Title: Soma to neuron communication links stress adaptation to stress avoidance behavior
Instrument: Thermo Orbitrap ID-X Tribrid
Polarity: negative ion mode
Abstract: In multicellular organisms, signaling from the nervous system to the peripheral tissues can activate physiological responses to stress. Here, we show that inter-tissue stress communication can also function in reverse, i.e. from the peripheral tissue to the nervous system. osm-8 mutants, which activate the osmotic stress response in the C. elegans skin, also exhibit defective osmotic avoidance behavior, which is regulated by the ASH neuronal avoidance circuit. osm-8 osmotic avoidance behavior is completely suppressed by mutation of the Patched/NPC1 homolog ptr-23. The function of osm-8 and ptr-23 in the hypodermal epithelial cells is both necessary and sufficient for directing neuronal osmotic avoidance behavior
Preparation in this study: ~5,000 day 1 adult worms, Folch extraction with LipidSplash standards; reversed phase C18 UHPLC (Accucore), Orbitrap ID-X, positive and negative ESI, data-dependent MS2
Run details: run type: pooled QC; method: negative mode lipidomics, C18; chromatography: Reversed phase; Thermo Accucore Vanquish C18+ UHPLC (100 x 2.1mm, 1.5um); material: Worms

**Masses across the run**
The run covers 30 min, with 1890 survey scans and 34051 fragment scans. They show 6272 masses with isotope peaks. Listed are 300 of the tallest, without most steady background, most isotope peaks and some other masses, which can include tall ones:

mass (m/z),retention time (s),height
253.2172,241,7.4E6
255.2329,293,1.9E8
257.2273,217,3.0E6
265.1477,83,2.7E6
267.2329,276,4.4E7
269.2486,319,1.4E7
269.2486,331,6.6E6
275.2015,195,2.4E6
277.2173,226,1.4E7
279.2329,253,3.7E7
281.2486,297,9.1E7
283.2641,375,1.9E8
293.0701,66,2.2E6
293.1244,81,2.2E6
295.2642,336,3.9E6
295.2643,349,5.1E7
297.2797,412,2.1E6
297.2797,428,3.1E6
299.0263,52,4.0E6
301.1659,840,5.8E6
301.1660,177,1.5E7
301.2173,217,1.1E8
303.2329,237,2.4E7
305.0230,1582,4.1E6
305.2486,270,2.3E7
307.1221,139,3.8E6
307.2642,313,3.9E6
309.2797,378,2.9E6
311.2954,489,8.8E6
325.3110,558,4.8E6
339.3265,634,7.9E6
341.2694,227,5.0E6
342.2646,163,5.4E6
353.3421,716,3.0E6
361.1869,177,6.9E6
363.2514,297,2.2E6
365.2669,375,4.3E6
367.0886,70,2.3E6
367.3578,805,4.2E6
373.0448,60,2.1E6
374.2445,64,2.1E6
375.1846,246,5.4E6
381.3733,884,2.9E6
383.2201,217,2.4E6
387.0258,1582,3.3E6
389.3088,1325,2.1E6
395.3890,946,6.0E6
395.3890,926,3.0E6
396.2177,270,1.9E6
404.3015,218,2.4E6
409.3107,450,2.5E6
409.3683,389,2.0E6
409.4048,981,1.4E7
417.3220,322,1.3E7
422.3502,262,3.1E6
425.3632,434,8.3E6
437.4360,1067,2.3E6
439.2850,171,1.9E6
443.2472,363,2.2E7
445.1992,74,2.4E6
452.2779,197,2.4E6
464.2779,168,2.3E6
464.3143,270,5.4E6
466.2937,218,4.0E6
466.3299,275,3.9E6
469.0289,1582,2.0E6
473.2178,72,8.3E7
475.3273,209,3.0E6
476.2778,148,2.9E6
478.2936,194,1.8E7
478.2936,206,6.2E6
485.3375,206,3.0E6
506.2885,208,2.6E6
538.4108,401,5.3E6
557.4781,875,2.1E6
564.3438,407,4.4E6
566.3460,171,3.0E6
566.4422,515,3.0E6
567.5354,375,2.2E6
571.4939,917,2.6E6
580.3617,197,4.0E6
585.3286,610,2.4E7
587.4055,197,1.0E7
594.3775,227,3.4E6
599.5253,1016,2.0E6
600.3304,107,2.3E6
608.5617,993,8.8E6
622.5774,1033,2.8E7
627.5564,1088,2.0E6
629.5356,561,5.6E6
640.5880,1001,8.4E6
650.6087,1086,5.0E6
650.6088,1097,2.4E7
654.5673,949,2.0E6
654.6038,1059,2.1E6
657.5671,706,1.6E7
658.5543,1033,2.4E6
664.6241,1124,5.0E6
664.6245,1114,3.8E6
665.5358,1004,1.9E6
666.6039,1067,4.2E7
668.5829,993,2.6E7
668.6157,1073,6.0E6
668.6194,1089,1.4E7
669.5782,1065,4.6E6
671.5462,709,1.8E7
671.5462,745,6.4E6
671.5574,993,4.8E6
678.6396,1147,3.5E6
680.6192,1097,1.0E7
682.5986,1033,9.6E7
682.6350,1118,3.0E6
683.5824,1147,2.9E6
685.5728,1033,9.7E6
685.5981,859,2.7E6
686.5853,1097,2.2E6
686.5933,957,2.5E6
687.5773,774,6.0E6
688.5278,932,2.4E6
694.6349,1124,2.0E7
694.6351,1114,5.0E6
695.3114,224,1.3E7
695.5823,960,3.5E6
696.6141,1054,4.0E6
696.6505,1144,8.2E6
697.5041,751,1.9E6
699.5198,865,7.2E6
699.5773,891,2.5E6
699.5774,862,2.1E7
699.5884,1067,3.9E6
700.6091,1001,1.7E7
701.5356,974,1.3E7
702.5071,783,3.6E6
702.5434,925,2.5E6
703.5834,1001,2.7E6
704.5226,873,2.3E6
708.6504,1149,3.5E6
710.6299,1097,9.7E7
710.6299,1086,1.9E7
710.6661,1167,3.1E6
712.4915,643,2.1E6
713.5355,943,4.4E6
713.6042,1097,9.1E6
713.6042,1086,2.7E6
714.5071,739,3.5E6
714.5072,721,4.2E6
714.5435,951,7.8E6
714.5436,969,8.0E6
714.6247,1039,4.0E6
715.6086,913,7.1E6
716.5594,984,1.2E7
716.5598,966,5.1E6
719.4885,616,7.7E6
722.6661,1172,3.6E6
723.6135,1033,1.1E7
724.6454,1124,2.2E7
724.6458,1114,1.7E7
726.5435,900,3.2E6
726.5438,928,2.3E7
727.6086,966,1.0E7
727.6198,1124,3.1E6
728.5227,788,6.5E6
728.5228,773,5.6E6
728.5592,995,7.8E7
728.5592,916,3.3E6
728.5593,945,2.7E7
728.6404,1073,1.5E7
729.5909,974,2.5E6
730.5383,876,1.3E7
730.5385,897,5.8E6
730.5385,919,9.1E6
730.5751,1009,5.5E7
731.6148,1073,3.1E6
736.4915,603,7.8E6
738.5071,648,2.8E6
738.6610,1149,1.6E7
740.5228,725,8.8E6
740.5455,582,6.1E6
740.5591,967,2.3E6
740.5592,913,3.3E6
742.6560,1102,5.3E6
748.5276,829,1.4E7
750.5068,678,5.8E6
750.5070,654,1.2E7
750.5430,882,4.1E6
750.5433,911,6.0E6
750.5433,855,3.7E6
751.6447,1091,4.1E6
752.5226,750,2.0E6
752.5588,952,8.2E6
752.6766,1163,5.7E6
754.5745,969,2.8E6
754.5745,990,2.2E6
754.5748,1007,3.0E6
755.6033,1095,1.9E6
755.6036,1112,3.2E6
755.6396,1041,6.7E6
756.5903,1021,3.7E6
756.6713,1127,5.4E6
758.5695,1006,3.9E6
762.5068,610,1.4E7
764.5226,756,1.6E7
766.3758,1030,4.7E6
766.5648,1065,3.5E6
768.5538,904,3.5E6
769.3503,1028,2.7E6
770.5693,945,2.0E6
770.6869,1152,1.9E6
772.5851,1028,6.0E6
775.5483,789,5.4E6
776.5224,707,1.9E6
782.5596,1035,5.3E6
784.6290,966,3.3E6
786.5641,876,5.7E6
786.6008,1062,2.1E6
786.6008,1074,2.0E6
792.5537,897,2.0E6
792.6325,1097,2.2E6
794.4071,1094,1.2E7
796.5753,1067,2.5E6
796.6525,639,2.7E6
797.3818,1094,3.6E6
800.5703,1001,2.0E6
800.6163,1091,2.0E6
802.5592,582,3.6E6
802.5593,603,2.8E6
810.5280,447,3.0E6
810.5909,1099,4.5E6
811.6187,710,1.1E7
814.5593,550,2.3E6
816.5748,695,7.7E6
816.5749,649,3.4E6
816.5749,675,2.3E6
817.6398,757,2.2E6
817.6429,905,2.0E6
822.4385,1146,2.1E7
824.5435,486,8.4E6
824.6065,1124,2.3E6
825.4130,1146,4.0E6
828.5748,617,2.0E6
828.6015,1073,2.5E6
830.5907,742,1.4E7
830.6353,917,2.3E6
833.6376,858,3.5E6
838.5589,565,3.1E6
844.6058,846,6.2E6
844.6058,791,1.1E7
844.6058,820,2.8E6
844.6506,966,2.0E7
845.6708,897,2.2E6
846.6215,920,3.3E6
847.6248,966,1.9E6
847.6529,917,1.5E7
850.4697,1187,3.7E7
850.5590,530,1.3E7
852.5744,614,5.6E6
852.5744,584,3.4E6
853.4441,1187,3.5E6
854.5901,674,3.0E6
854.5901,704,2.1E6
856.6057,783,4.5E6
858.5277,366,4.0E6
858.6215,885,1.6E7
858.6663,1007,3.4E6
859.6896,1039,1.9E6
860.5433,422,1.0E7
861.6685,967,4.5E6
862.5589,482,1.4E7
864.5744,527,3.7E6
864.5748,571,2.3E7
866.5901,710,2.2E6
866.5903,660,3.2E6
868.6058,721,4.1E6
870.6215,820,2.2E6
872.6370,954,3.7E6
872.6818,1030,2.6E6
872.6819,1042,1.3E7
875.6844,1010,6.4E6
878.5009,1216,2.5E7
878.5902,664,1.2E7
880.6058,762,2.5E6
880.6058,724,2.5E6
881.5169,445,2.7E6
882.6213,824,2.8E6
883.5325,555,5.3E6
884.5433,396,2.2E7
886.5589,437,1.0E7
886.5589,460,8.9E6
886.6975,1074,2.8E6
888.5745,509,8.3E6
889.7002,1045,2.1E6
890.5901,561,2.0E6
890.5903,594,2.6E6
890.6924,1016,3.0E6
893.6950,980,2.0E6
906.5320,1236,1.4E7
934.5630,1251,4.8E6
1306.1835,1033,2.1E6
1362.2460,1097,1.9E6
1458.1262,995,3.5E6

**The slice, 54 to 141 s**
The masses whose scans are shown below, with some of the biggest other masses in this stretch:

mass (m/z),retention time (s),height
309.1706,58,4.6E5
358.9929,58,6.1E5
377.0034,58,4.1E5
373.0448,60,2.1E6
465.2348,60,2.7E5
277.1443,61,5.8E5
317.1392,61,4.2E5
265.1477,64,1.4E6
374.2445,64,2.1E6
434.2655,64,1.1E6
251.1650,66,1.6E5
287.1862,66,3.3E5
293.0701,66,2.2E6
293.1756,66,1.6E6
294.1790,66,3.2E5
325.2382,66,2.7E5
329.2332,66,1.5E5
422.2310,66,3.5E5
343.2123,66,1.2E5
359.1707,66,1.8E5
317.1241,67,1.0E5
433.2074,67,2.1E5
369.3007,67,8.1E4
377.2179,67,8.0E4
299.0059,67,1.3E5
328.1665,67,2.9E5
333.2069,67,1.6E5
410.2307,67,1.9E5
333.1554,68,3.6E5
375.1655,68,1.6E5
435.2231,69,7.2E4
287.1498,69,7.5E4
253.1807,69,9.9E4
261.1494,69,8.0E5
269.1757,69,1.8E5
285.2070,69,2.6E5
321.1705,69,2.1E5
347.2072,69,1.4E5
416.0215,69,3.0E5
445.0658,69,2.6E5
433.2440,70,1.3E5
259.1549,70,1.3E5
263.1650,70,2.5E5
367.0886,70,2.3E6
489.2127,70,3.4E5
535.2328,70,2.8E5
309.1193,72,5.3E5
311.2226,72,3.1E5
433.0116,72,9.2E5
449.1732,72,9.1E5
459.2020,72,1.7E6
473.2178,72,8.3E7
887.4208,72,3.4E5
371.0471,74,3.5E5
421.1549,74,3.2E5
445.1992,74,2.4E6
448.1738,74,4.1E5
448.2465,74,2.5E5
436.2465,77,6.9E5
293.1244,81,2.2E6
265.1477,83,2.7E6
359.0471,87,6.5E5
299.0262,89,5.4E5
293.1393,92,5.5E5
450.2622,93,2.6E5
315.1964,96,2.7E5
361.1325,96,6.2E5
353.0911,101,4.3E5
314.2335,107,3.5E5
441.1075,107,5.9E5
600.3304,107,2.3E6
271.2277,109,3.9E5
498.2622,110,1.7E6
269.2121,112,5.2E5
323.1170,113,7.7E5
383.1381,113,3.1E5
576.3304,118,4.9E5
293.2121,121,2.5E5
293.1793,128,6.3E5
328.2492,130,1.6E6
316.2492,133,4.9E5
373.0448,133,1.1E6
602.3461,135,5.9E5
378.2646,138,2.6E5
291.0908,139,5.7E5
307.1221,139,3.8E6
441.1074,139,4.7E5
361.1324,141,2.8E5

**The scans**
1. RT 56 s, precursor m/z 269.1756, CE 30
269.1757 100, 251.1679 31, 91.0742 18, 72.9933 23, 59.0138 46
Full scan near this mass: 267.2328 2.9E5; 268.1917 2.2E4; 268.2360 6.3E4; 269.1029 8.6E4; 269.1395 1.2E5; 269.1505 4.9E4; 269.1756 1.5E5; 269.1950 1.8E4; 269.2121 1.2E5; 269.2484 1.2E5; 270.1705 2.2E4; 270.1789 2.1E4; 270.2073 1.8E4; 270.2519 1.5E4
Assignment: Assigned product ions: 72.9933 C2HO3-, 59.0138 C2H3O2-. The ion is C15H25O4-. (p = 0.99)

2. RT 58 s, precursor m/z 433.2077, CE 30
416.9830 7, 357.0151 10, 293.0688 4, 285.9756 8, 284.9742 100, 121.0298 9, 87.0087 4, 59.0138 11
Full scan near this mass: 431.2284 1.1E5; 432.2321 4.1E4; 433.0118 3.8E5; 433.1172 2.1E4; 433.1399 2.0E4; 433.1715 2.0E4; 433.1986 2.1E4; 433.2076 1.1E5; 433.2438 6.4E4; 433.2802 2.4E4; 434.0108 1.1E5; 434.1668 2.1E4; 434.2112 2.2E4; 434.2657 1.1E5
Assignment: Ion formula probably C20H33O10-. This scan alone may not settle the call. Some main peaks are unassigned, so the spectrum may be mixed. The spectrum may be mixed.

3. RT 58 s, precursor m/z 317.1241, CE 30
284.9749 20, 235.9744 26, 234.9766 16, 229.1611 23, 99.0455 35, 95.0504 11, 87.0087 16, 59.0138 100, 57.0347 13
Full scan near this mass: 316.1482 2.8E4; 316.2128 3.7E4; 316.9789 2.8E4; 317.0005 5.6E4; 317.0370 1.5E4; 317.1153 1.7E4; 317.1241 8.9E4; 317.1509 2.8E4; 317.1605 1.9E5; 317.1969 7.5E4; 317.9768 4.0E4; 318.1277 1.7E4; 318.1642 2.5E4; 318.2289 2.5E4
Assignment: Ion formula probably C14H21O8-. This scan alone may not settle the call. (p = 0.82) The spectrum may be mixed.

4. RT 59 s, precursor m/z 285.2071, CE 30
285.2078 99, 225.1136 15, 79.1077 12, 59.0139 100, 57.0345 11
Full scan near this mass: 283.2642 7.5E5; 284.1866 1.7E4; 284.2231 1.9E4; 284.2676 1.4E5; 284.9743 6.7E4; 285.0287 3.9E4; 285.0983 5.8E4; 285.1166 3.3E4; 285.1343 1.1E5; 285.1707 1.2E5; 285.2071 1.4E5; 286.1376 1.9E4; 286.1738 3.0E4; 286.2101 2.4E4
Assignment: The ion is C16H29O4-. (p = 0.91)

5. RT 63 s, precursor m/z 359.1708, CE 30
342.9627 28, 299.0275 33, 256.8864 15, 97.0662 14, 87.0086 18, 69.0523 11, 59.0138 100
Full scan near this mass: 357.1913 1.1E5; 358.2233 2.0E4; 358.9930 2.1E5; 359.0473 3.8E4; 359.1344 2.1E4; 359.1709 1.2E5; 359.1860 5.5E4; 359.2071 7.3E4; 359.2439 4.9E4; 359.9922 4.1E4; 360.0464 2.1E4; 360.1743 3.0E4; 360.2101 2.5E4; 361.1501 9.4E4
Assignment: The ion is C17H27O8-. This scan alone may not settle the call. (p = 0.97) The spectrum may be mixed.

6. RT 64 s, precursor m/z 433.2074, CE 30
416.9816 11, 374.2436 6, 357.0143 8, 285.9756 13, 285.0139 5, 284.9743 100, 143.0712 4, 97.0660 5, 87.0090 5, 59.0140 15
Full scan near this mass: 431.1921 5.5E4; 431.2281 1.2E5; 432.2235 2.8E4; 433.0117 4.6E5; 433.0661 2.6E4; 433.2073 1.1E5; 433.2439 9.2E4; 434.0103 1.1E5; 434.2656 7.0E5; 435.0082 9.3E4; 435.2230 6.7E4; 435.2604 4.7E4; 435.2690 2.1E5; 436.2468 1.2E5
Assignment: The ion is C20H33O10-. This ion alone may not settle the call. Some main peaks are unassigned, so the spectrum may be mixed. The spectrum may be mixed.

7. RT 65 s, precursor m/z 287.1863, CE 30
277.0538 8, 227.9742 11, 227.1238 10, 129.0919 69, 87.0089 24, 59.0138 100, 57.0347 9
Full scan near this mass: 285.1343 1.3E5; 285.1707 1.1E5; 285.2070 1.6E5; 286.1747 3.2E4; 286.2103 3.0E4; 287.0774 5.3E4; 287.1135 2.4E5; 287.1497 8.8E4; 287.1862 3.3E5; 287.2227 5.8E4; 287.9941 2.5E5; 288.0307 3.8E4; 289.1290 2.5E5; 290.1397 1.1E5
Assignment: Assigned ions: 129.0919 C7H13O2-, 87.0089 C3H3O3-, 59.0138 C2H3O2-, 57.0347 C3H5O-. Ion formula probably C15H27O5-. (p = 0.62) The spectrum may be mixed.

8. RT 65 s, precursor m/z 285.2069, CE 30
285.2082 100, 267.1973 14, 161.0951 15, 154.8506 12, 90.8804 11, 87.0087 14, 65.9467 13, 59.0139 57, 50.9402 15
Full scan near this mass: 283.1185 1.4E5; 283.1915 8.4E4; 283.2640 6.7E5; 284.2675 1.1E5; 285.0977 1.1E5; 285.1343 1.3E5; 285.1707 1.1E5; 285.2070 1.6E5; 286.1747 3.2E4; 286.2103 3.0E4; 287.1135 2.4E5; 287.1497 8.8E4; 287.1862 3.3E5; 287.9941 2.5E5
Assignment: The ion is C16H29O4-. This scan alone may not settle the call. (p = 0.97) The spectrum may be mixed.

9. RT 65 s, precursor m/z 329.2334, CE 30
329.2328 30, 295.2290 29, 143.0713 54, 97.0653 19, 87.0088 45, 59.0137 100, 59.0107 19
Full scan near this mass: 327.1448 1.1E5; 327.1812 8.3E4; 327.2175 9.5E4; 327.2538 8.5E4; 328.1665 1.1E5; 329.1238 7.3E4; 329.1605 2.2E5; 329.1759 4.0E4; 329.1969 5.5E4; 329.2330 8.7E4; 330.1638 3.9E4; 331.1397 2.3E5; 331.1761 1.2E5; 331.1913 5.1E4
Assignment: The ion is C18H33O5-. This scan alone may not settle the call. (p = 0.97) The spectrum may be mixed.

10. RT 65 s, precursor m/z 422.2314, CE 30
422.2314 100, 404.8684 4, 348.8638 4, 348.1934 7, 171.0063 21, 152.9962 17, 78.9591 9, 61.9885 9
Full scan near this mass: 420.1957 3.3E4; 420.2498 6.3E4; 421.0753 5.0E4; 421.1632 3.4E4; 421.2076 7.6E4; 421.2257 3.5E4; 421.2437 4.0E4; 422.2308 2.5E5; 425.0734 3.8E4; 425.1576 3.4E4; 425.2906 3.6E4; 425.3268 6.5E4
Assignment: Fragments: 171.0063 C3H8O6P-, 152.9962 C3H6O5P-, 78.9591 O3P-. Ion formula probably C19H37NO7P-. (p = 0.62)

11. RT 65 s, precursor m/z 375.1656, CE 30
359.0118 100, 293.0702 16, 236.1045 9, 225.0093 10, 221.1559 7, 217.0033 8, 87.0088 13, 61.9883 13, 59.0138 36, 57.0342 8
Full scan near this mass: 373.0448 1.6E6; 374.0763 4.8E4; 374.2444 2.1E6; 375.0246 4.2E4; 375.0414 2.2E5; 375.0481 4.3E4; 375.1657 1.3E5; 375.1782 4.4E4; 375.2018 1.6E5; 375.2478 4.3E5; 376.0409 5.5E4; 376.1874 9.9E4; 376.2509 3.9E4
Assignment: Ion formula probably C17H27O9-. This scan alone may not settle the call. The spectrum may be mixed.

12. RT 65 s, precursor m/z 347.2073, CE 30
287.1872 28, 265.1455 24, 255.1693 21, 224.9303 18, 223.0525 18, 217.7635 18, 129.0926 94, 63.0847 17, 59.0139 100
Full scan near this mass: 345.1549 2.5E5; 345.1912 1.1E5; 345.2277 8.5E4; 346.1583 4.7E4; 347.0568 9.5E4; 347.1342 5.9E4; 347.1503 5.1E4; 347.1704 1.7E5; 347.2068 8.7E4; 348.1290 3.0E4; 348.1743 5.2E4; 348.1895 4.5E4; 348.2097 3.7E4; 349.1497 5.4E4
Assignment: Fragments: 287.1872 C15H27O5-, 129.0926 C7H13O2-, 59.0139 C2H3O2-. The ion is C17H31O7-. (p = 0.99)

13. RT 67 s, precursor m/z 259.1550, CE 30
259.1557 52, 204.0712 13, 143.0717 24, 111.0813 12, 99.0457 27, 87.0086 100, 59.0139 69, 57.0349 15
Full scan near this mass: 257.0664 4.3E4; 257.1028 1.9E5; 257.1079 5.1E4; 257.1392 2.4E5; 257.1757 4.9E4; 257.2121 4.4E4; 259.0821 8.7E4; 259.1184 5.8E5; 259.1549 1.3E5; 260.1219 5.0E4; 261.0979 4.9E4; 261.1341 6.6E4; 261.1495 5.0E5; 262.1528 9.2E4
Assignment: Assigned ions: 143.0717 C7H11O3-, 111.0813 C7H11O-, 99.0457 C5H7O2-, 87.0086 C3H3O3-, 59.0139 C2H3O2-, 57.0349 C3H5O-. The ion is C13H23O5-. (p = 1.00)

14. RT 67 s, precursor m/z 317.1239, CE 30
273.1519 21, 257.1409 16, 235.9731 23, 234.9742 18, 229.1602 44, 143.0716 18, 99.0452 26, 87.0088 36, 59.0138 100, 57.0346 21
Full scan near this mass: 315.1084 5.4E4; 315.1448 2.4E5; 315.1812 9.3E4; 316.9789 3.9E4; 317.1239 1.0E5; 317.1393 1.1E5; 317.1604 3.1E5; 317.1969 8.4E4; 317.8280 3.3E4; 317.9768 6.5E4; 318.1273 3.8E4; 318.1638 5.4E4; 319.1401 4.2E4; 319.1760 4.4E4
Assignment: Formula: undetermined. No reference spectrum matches. The spectrum may be mixed.

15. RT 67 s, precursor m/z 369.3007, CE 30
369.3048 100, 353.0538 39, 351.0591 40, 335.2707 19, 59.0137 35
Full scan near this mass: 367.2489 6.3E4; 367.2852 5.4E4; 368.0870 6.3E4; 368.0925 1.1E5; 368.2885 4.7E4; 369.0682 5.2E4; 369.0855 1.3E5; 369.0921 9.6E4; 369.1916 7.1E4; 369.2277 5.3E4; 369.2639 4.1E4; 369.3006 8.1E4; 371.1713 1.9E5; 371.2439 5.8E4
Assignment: Ion formula probably C22H41O4-. The spectrum may be mixed.

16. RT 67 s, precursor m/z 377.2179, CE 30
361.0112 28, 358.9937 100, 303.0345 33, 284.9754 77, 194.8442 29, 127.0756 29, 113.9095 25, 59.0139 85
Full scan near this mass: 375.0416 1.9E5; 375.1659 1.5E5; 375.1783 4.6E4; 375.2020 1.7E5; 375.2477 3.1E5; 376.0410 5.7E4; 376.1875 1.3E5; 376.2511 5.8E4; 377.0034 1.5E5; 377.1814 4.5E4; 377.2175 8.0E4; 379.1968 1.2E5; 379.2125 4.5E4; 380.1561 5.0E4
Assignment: Ion formula probably C18H33O8-. This ion alone may not settle the call. Some main peaks are unassigned, so the spectrum may be mixed. The spectrum may be mixed.

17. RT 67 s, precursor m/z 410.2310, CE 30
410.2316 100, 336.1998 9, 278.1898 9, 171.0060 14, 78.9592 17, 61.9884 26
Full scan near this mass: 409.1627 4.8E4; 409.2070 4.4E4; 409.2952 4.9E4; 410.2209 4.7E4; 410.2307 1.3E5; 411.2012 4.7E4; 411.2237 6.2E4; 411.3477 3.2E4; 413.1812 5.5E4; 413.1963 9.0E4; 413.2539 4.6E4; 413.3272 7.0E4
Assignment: Neutral losses: C5H8O4 to 278.1898. Fragments: 278.1898 C13H29NO3P-, 171.0060 C3H8O6P-, 78.9592 O3P-. Ion formula probably C18H37NO7P-. (p = 0.63)

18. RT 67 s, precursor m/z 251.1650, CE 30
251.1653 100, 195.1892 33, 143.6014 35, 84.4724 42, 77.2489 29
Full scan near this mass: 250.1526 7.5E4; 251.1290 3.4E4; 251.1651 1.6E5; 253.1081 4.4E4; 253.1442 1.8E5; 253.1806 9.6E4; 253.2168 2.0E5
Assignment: Ion formula probably C15H23O3-. This ion alone may not settle the call.

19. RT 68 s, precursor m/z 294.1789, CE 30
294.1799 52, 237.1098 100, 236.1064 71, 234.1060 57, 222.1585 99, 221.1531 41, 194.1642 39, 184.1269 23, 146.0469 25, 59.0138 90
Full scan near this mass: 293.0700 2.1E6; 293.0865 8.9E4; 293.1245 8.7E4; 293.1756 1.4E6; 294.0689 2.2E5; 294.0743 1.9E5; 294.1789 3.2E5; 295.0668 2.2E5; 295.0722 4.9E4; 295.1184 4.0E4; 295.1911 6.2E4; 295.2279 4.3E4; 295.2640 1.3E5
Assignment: The ion is C17H25O4-. What was isolated is the M+1 isotope of that ion. The spectrum may be mixed.

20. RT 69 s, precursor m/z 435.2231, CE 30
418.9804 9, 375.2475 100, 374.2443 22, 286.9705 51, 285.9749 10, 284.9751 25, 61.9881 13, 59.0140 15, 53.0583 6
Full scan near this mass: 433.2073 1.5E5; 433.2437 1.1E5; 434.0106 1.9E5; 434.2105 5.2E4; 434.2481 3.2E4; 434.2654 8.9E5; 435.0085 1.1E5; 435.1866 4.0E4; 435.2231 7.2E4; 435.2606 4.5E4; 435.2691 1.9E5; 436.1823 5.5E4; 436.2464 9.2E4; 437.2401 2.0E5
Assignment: The ion is C20H35O10-. This ion alone may not settle the call. Some main peaks are unassigned, so the spectrum may be mixed. The spectrum may be mixed.

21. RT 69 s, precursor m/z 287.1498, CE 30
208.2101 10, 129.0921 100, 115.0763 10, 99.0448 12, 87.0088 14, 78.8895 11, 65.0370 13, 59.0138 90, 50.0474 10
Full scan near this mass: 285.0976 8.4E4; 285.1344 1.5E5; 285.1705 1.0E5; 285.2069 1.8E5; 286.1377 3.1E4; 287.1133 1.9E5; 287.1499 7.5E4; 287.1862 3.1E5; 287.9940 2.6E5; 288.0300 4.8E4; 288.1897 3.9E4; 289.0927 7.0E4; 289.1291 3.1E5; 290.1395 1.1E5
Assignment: Assigned ions: 129.0921 C7H13O2-, 99.0448 C5H7O2-, 87.0088 C3H3O3-, 59.0138 C2H3O2-. The ion is C14H23O6-. (p = 0.98)

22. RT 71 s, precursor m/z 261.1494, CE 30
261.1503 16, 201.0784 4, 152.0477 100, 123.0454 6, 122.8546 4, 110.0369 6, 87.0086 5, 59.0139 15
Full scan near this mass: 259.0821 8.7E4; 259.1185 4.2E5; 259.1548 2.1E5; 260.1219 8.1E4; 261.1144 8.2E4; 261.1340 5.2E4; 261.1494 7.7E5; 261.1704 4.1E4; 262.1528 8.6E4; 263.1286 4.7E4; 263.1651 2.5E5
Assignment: Peaks explained: 123.0454 C7H7O2-, 87.0086 C3H3O3-, 59.0139 C2H3O2-. The ion is C16H21O3-. (p = 0.94)

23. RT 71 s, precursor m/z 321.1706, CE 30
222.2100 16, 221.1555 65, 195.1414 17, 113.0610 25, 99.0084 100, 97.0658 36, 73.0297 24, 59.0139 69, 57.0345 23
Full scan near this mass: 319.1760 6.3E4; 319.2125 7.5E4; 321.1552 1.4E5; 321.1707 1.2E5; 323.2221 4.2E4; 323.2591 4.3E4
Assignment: Fragment formulas: 221.1555 C14H21O2-, 99.0084 C4H3O3-, 97.0658 C6H9O-, 59.0139 C2H3O2-. The ion is C18H25O5-. (p = 0.92)

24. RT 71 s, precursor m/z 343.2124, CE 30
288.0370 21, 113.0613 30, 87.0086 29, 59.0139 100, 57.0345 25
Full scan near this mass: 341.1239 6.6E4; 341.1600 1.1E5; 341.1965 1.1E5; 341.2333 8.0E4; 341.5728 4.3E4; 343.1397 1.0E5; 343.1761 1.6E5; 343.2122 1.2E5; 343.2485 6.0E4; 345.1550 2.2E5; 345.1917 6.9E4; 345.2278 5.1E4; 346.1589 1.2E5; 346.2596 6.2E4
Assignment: Peaks explained: 113.0613 C6H9O2-, 59.0139 C2H3O2-. The ion is C18H31O6-. (p = 0.99)

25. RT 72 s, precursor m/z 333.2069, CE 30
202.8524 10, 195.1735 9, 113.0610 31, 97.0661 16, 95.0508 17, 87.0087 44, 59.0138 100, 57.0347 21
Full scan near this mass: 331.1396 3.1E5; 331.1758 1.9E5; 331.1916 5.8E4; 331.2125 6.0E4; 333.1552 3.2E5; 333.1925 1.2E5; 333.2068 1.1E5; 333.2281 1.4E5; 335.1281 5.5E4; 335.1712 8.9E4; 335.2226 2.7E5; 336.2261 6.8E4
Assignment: Fragments: 87.0087 C3H3O3-, 59.0138 C2H3O2-. The ion is C20H29O4-. (p = 0.99)

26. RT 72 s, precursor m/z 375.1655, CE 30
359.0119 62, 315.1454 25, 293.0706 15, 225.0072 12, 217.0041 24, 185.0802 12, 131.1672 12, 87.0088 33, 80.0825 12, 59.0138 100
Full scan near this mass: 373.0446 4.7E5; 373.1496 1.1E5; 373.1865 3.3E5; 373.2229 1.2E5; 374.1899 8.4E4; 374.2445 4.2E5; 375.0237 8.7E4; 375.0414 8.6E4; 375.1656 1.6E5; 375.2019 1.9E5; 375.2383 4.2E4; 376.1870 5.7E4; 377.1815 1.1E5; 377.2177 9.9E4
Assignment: Fragments: 87.0088 C3H3O3-, 59.0138 C2H3O2-. Ion formula probably C17H27O9-. The spectrum may be mixed.

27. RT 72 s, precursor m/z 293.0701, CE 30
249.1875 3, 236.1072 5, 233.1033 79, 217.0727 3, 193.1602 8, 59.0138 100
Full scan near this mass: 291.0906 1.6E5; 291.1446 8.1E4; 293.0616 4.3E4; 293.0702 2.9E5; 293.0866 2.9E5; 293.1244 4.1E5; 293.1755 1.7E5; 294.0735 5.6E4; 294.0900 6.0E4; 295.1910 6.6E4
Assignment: Ranked ion formulas (unconfirmed): C11H17O7S-, score 0.27. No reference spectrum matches. The spectrum may be mixed.

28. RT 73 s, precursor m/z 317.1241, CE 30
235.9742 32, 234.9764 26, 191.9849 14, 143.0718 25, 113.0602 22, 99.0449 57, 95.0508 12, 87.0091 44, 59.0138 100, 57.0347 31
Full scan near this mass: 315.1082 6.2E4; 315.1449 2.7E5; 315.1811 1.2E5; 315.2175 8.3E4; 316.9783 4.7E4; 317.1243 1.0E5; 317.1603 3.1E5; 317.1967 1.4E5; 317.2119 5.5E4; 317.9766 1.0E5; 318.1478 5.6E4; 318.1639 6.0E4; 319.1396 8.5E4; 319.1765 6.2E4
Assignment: Ion formula probably C14H21O8-. This ion alone may not settle the call. (p = 0.62) The spectrum may be mixed.

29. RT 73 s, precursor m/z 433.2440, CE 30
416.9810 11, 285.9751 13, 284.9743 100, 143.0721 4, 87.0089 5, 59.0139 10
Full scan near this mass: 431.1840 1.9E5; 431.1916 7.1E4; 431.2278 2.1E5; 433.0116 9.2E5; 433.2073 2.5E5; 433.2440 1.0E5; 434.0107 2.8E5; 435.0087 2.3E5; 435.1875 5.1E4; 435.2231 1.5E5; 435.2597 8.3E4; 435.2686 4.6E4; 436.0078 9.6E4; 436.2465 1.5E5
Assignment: The ion is C21H37O9-. This ion alone may not settle the call. Some main peaks are unassigned, so the spectrum may be mixed. The spectrum may be mixed.

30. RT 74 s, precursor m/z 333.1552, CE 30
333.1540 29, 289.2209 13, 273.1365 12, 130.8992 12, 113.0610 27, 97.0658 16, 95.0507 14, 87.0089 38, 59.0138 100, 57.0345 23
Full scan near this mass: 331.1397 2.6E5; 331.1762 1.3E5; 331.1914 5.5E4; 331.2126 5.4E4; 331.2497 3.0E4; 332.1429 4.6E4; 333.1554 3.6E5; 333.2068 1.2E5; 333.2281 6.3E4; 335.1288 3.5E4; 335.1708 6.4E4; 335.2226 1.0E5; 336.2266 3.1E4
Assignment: Assigned product ions: 113.0610 C6H9O2-, 87.0089 C3H3O3-, 59.0138 C2H3O2-, 57.0345 C3H5O-. The ion is C15H25O8-. (p = 0.98)

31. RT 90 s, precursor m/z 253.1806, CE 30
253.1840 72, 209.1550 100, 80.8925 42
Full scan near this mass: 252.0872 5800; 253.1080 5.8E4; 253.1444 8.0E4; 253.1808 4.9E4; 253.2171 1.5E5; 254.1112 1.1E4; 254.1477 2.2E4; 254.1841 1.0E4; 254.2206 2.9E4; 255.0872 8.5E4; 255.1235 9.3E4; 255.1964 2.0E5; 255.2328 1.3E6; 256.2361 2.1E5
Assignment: The ion is C15H25O3-. This scan alone may not settle the call. (p = 0.94) The spectrum may be mixed.
Structure candidates for C15H26O3 [M-H]-, most likely first:
  Gloeosteretriol, CC1C(O)CC2(O)CC3(O)CC(C)(C)CC3C12C: 0.15
  other: 0.85

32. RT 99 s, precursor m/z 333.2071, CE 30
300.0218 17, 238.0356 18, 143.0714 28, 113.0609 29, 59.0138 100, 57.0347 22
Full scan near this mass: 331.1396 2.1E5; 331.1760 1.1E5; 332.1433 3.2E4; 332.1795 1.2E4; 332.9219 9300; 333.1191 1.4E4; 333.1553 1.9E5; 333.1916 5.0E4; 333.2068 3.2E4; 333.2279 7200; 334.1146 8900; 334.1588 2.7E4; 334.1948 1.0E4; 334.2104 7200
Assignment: Assigned product ions: 143.0714 C7H11O3-, 113.0609 C6H9O2-, 59.0138 C2H3O2-, 57.0347 C3H5O-. The ion is C20H29O4-. (p = 0.99)

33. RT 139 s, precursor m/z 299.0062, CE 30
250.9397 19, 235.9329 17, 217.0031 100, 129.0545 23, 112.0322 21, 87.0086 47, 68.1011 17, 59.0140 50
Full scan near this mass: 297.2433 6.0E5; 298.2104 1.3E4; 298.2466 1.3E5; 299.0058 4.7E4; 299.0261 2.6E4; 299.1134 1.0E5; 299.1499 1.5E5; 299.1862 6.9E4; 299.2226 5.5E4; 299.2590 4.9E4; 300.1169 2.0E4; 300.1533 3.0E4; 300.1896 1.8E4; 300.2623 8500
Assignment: Formula: undetermined. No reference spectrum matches. The spectrum may be mixed.

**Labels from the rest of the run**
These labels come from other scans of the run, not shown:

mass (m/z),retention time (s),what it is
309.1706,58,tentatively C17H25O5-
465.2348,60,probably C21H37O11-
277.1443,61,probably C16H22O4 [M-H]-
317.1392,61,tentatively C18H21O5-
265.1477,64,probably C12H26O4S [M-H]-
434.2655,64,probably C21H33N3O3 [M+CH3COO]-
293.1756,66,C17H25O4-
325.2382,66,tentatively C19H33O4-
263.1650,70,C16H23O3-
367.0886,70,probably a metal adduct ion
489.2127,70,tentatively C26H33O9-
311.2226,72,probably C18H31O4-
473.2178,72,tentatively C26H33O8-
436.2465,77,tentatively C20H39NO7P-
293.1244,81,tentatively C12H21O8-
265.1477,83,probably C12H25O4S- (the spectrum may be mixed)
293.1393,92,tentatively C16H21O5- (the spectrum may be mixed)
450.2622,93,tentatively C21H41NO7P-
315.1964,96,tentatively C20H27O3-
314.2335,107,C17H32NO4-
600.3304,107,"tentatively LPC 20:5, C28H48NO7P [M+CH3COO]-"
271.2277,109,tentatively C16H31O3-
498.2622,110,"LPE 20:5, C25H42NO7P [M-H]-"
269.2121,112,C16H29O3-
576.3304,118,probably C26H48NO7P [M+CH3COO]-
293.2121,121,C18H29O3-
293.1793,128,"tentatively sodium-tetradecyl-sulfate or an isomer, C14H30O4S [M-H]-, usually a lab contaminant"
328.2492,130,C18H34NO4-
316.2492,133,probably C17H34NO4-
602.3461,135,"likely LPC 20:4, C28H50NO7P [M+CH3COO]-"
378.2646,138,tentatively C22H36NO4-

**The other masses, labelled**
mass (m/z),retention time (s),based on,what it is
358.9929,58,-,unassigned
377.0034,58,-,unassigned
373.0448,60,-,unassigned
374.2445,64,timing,probably [M-H]- of the molecule that gives 434.2655 (C21H33N3O3)
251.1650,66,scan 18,tentatively C15H23O3-
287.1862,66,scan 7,tentatively C15H27O5- (the spectrum may be mixed)
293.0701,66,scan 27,unassigned
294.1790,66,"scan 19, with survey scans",probably an isotope peak of 293.1756
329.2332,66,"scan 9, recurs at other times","probably C18H33O5- (the spectrum may be mixed) (perhaps background, or a peak's tail)"
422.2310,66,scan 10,tentatively C19H37NO7P-
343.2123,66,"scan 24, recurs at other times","C18H31O6- (perhaps background, or a peak's tail)"
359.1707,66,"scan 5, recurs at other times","probably C17H27O8- (the spectrum may be mixed) (perhaps background, or a peak's tail)"
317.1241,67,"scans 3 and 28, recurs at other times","tentatively C14H21O8- (the spectrum may be mixed) (perhaps background, or a peak's tail)"
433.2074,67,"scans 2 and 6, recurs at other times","tentatively C20H33O10- (the spectrum may be mixed) (perhaps background, or a peak's tail)"
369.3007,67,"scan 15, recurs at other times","tentatively C22H41O4- (the spectrum may be mixed) (perhaps background, or a peak's tail)"
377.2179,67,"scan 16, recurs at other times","tentatively C18H33O8- (the spectrum may be mixed) (perhaps background, or a peak's tail)"
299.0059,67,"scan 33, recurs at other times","unassigned (perhaps background, or a peak's tail)"
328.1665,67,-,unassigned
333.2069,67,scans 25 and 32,C20H29O4-
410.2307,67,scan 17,tentatively C18H37NO7P-
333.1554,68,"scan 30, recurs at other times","C15H25O8- (perhaps background, or a peak's tail)"
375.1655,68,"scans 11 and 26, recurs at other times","tentatively C17H27O9- (the spectrum may be mixed) (perhaps background, or a peak's tail)"
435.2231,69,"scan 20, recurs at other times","probably C20H35O10- (the spectrum may be mixed) (perhaps background, or a peak's tail)"
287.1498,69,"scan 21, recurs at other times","C14H23O6- (perhaps background, or a peak's tail)"
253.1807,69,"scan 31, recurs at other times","probably C15H25O3- (the spectrum may be mixed) (perhaps background, or a peak's tail)"
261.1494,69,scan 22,C16H21O3-
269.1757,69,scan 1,C15H25O4-
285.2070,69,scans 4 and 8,C16H29O4-
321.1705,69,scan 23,C18H25O5-
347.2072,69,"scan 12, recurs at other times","C17H31O7- (perhaps background, or a peak's tail)"
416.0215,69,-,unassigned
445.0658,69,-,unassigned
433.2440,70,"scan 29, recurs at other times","probably C21H37O9- (the spectrum may be mixed) (perhaps background, or a peak's tail)"
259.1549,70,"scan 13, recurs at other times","C13H23O5- (perhaps background, or a peak's tail)"
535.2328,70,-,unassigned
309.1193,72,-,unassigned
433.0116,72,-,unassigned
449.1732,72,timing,probably [M+Cl]- of the molecule that gives 473.2178 (tentatively C24H30O6)
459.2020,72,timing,probably [M+HCOO]- of the molecule that gives 473.2178 (tentatively C24H30O6)
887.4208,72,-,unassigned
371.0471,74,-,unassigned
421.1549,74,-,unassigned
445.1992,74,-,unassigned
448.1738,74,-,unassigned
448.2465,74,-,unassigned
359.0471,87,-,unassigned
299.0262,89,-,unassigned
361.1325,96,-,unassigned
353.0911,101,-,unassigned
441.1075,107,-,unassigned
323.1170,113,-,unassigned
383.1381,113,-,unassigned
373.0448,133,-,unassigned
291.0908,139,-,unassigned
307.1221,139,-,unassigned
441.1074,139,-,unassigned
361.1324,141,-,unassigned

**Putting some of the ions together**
- At 64 s, 2 masses probably come from one molecule, C21H33N3O3: 434.2655 [M+CH3COO]- and 374.2445 [M-H]-.
- At 72 s, 3 masses probably come from one molecule, C24H30O6: 473.2178 [M+CH3COO]-, 459.2020 [M+HCOO]- and 449.1732 [M+Cl]-.